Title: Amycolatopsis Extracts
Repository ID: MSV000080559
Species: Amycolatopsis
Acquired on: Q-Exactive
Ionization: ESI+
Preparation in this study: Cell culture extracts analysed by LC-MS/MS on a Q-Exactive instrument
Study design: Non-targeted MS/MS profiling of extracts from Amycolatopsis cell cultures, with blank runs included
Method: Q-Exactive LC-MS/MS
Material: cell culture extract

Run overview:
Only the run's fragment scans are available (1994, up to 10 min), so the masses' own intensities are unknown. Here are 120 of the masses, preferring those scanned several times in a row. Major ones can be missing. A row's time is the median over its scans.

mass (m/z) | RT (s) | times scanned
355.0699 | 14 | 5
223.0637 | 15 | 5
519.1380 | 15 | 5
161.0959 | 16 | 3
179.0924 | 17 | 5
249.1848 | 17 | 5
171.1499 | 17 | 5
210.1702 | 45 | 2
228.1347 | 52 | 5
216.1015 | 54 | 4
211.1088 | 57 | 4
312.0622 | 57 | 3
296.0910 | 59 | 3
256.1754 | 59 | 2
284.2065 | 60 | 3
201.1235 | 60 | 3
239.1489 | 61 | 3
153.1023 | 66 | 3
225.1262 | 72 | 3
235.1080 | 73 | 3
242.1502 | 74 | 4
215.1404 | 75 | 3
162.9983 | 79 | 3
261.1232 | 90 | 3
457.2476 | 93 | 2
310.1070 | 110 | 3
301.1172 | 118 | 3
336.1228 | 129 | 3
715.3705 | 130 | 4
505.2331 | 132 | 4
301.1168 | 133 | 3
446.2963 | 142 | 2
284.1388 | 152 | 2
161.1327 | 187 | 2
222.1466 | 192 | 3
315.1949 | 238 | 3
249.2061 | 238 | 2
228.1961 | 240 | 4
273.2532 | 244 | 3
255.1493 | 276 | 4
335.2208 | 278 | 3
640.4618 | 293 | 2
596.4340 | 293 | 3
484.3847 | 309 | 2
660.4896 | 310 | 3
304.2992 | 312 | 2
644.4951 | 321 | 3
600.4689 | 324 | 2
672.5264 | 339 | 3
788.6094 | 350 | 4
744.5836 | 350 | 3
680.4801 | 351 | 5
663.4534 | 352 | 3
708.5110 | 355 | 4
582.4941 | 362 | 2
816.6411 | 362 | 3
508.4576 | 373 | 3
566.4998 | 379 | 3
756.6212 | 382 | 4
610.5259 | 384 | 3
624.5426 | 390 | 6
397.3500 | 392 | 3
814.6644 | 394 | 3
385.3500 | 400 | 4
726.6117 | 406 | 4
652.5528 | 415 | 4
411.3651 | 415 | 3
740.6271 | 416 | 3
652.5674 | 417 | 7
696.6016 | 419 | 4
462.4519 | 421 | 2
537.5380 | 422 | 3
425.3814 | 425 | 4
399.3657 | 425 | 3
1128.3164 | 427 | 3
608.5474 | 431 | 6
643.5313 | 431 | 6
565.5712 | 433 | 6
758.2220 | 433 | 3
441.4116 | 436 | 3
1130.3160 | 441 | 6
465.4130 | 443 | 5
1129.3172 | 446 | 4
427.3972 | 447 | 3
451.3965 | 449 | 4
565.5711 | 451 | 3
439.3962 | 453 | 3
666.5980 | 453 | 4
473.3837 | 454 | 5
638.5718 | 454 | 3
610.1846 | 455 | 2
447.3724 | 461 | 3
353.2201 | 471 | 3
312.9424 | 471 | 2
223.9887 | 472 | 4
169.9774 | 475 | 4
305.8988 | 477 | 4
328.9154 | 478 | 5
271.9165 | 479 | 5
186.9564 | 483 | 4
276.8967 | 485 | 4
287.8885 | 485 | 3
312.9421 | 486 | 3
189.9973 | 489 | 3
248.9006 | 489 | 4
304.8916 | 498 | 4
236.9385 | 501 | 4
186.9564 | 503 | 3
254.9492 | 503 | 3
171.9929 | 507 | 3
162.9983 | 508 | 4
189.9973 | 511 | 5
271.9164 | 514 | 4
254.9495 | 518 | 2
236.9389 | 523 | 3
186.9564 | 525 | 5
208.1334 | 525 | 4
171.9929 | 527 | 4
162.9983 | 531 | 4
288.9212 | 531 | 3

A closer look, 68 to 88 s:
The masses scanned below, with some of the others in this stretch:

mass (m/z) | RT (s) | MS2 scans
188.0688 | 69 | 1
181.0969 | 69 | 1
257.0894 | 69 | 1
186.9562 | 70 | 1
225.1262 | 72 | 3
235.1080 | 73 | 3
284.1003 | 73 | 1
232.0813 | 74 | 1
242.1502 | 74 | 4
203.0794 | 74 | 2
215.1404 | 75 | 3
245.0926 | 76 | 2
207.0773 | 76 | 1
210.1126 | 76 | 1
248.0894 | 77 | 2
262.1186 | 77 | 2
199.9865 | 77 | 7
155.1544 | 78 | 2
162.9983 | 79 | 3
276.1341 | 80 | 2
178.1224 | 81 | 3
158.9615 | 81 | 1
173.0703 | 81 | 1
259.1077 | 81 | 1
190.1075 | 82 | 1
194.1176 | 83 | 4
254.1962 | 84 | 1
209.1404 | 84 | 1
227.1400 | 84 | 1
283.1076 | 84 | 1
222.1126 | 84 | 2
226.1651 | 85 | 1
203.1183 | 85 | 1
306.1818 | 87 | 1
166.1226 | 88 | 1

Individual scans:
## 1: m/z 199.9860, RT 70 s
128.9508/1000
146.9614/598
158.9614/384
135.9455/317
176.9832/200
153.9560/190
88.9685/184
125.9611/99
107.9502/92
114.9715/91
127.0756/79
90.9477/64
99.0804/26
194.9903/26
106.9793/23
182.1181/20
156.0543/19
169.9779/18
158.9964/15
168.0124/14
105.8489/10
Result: Reads as inorganic or metal-containing ion.

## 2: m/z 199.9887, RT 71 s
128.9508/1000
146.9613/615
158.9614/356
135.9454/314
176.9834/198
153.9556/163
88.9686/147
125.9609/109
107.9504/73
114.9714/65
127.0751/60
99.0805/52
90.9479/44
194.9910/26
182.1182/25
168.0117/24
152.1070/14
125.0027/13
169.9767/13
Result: Reads as inorganic or metal-containing ion.

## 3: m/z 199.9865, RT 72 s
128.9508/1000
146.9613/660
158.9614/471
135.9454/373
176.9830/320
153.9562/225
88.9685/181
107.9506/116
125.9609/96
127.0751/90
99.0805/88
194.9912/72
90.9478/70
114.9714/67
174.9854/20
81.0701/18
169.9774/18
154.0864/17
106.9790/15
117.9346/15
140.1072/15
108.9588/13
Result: Reads as inorganic or metal-containing ion.

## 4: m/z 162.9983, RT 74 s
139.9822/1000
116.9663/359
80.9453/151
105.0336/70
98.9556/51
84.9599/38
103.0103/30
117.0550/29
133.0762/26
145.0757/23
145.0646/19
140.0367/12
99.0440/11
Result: Reads as inorganic or metal-containing ion.

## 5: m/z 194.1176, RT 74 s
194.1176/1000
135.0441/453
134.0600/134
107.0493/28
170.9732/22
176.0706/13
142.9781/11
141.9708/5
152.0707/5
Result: The ion is C11H16NO2+.
Peak formulas, by exact mass:
  107.0493 = C7H7O+ (C4H9NO lost)
  134.0600 = C8H8NO+ (C3H8O lost)
  135.0441 = C8H7O2+ (C3H9N lost)
  194.1176 = C11H16NO2+ (precursor)
Chance of each structure for C11H16NO2 [M]+:
  (4-carboxyphenyl)methyl-trimethylazanium, C[N+](C)(C)Cc1ccc(C(=O)O)cc1 (0.15)
  C[N+](C)(C)CC(=O)c1ccc(O)cc1 (in silico) (0.07)
  something else (0.78)

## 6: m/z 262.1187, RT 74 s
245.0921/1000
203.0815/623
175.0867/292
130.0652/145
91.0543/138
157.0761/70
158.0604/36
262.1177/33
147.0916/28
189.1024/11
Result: The ion is C13H16N3O3+.
Peak formulas, by exact mass:
  91.0543 = C7H7+
  130.0652 = C9H8N+
  157.0761 = C10H9N2+
  175.0867 = C10H11N2O+ (C3H5NO2 lost)
  203.0815 = C11H11N2O2+ (C2H5NO lost)
  245.0921 = C13H13N2O3+ (NH3 lost)
  262.1177 = C13H16N3O3+ (precursor)

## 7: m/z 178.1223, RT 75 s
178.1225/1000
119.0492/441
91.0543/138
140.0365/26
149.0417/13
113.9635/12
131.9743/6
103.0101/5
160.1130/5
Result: The ion is C11H16NO+.
Peak formulas, by exact mass:
  91.0543 = C7H7+ (C4H9NO lost)
  119.0492 = C8H7O+ (C3H9N lost)
  178.1225 = C11H16NO+ (precursor)
Chance of each structure for C11H16NO [M]+:
  trimethyl(phenacyl)azanium, C[N+](C)(C)CC(=O)c1ccccc1 (0.15)
  something else (0.85)

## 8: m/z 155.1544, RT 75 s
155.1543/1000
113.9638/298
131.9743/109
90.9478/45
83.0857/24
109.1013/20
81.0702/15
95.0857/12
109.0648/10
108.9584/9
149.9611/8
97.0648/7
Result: Small ions: 109.1013 C8H13+, 83.0857 C6H11+, 81.0702 C6H9+.

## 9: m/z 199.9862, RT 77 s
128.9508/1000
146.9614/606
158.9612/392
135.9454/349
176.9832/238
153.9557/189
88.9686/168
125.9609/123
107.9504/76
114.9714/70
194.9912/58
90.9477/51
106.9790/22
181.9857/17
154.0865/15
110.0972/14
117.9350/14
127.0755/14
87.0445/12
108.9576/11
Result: Reads as inorganic or metal-containing ion.

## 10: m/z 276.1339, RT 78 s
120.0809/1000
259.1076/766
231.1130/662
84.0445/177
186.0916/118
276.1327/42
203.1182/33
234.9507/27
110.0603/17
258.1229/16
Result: The ion is C14H18N3O3+. Class: Carboxylic acids and derivatives.
Peak formulas, by exact mass:
  84.0445 = C4H6NO+
  120.0809 = C8H10N+
  186.0916 = C12H12NO+ (C2H6N2O2 lost)
  231.1130 = C13H15N2O2+ (CH3NO lost)
  259.1076 = C14H15N2O3+ (NH3 lost)
  276.1327 = C14H18N3O3+ (precursor)

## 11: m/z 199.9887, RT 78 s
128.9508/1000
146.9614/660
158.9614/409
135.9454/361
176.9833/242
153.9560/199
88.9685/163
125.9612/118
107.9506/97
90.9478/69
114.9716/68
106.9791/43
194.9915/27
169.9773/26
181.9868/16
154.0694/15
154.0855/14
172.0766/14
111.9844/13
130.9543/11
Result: Reads as inorganic or metal-containing ion.

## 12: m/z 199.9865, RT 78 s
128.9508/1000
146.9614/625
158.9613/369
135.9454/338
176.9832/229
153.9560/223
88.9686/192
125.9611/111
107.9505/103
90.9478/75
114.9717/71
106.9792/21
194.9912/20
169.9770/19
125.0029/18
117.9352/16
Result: Reads as inorganic or metal-containing ion.

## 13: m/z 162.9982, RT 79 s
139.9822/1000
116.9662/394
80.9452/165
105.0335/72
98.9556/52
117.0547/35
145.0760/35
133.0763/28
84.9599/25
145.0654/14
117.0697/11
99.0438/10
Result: Reads as inorganic or metal-containing ion.

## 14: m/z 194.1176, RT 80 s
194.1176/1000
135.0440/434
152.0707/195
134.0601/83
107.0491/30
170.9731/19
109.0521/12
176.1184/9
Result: The ion is C11H16NO2+.
Peak formulas, by exact mass:
  107.0491 = C7H7O+ (C4H9NO lost)
  134.0601 = C8H8NO+ (C3H8O lost)
  135.0440 = C8H7O2+ (C3H9N lost)
  152.0707 = C8H10NO2+ (C3H6 lost)
  194.1176 = C11H16NO2+ (precursor)
Chance of each structure:
  isoproterenol, CC(C)NCC(O)c1ccc(O)c(O)c1 as [M+H-H2O]+ (0.14)
  2-phenyl-2-(propan-2-ylamino)acetic acid, CC(C)NC(C(=O)O)c1ccccc1 as [M+H]+ (0.06)
  (4-carboxyphenyl)methyl-trimethylazanium, C[N+](C)(C)Cc1ccc(C(=O)O)cc1 as [M]+ (0.05)
  2-phenyl-2-(propylamino)acetic acid, CCCNC(C(=O)O)c1ccccc1 as [M+H]+ (0.04)
  something else (0.71)

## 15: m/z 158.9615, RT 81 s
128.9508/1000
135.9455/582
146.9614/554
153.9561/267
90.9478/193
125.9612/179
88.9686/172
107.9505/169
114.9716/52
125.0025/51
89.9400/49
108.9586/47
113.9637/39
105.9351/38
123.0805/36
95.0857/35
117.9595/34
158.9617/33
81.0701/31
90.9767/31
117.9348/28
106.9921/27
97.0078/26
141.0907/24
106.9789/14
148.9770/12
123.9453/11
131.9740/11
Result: Reads as salt cluster ion.

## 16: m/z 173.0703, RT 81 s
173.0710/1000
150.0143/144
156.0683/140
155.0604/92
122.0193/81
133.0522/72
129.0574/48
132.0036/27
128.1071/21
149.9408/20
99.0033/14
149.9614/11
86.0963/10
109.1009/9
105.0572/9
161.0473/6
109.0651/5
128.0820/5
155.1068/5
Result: Ion formula probably C10H9N2O+. The call may need more than this one scan.
Peak formulas, by exact mass:
  129.0574 = C9H7N+•
  133.0522 = C8H7NO+•
  155.0604 = C10H7N2+ (H2O lost)
  156.0683 = C10H8N2+•
  173.0710 = C10H9N2O+ (precursor)
Chance of each structure for C10H8N2O [M+H]+:
  4-quinolylaldoxime, ON=Cc1ccnc2ccccc12 (0.12)
  1-oxido-2-phenylpyrazin-1-ium, [O-][n+]1ccncc1-c1ccccc1 (0.12)
  something else (0.76)

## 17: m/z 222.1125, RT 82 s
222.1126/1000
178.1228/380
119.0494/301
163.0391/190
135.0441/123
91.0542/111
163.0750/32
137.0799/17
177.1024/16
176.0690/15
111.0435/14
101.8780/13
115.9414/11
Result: The ion is C12H16NO3+.
Peak formulas, by exact mass:
  91.0542 = C7H7+
  119.0494 = C8H7O+
  135.0441 = C8H7O2+ (C4H9NO lost)
  163.0391 = C9H7O3+ (C3H9N lost)
  163.0750 = C10H11O2+ (C2H5NO lost)
  178.1228 = C11H16NO+ (CO2 lost)
  222.1126 = C12H16NO3+ (precursor)

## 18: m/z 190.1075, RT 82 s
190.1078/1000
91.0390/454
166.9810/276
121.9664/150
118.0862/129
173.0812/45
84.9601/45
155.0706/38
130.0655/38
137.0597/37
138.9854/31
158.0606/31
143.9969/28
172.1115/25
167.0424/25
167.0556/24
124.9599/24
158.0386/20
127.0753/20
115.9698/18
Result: Ion formula probably C8H16NO4+.
Peak formulas, by exact mass:
  91.0390 = C3H7O3+ (C5H9NO lost)
  118.0862 = C5H12NO2+ (C3H4O2 lost)
  127.0753 = C7H11O2+ (CH5NO2 lost)
  137.0597 = C8H9O2+ (2 H2O + NH3 lost)
  155.0706 = C8H11O3+ (H2O + NH3 lost)
  173.0812 = C8H13O4+ (NH3 lost)
  190.1078 = C8H16NO4+ (precursor)

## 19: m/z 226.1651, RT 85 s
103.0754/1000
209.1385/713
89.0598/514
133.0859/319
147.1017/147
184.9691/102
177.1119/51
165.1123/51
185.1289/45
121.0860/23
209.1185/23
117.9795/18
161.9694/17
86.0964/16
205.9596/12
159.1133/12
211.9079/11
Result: [M+NH4]+ of C9H20O5, probably COCCOCCOCCOCCO.
Peak formulas, by exact mass:
  89.0598 = C4H9O2+
  103.0754 = C5H11O2+ (*CCOCCOC)
  133.0859 = C6H13O3+
  147.1017 = C7H15O3+ (*CCOCCOCCOC)
  165.1123 = C7H17O4+ (C2H7NO lost)
  177.1119 = C8H17O4+
  209.1385 = C9H21O5+ (NH3 lost)
Chance of each structure for C9H20O5 [M+NH4]+:
  COCCOCCOCCOCCO (0.81)
  something else (0.19)

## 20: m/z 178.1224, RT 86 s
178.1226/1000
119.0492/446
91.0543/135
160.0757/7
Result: The ion is C11H16NO+.
Peak formulas, by exact mass:
  91.0543 = C7H7+ (C4H9NO lost)
  119.0492 = C8H7O+ (C3H9N lost)
  178.1226 = C11H16NO+ (precursor)
Chance of each structure for C11H16NO [M]+:
  trimethyl(phenacyl)azanium, C[N+](C)(C)CC(=O)c1ccccc1 (0.19)
  [(E)-2-(4-hydroxyphenyl)ethenyl]-trimethylazanium, C[N+](C)(C)C=Cc1ccc(O)cc1 (0.06)
  trimethyl-(4-methylbenzoyl)azanium, Cc1ccc(C(=O)[N+](C)(C)C)cc1 (0.06)
  (2-formylphenyl)methyl-trimethylazanium, C[N+](C)(C)Cc1ccccc1C=O (0.04)
  something else (0.65)

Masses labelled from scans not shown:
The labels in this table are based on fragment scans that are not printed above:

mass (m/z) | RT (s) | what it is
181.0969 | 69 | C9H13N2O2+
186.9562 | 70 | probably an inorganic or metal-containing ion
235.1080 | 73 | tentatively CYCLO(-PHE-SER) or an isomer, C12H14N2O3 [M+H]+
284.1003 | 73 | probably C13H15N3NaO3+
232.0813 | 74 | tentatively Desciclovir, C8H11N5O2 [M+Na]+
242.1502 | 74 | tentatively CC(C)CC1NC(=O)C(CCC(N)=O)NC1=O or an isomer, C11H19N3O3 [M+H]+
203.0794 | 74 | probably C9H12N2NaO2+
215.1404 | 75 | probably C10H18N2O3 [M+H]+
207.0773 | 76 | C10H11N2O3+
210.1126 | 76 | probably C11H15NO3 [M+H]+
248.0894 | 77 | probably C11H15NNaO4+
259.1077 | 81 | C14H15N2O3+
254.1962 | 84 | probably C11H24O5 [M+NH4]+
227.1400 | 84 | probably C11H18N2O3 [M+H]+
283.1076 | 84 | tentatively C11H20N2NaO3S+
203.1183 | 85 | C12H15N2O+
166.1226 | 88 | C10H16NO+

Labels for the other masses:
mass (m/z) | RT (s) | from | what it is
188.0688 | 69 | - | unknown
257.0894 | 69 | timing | probably [M+Na]+ of the molecule that gives 235.1080 (tentatively CYCLO(-PHE-SER) or an isomer)
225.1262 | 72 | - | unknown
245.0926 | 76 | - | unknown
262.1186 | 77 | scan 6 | C13H16N3O3+
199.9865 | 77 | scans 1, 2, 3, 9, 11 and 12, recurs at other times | probably an inorganic or metal-containing ion (perhaps background, or a peak's tail)
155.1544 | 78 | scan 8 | unknown
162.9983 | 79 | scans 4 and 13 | probably an inorganic or metal-containing ion
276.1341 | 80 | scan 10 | C14H18N3O3+
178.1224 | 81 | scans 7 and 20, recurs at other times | C11H16NO+ (perhaps background, or a peak's tail)
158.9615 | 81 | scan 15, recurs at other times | probably a salt cluster ion (perhaps background, or a peak's tail)
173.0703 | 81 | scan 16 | tentatively C10H9N2O+
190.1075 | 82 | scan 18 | tentatively C8H16NO4+
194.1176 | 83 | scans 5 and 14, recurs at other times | C11H16NO2+ (perhaps background, or a peak's tail)
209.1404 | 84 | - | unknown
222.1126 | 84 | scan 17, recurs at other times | C12H16NO3+ (perhaps background, or a peak's tail)
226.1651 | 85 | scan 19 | likely COCCOCCOCCOCCO, C9H20O5 [M+NH4]+, usually a lab contaminant
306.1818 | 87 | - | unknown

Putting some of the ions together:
- At 73 s, 2 masses probably come from one molecule, tentatively CYCLO(-PHE-SER) or an isomer (C12H14N2O3): 235.1080 [M+H]+ and 257.0894 [M+Na]+.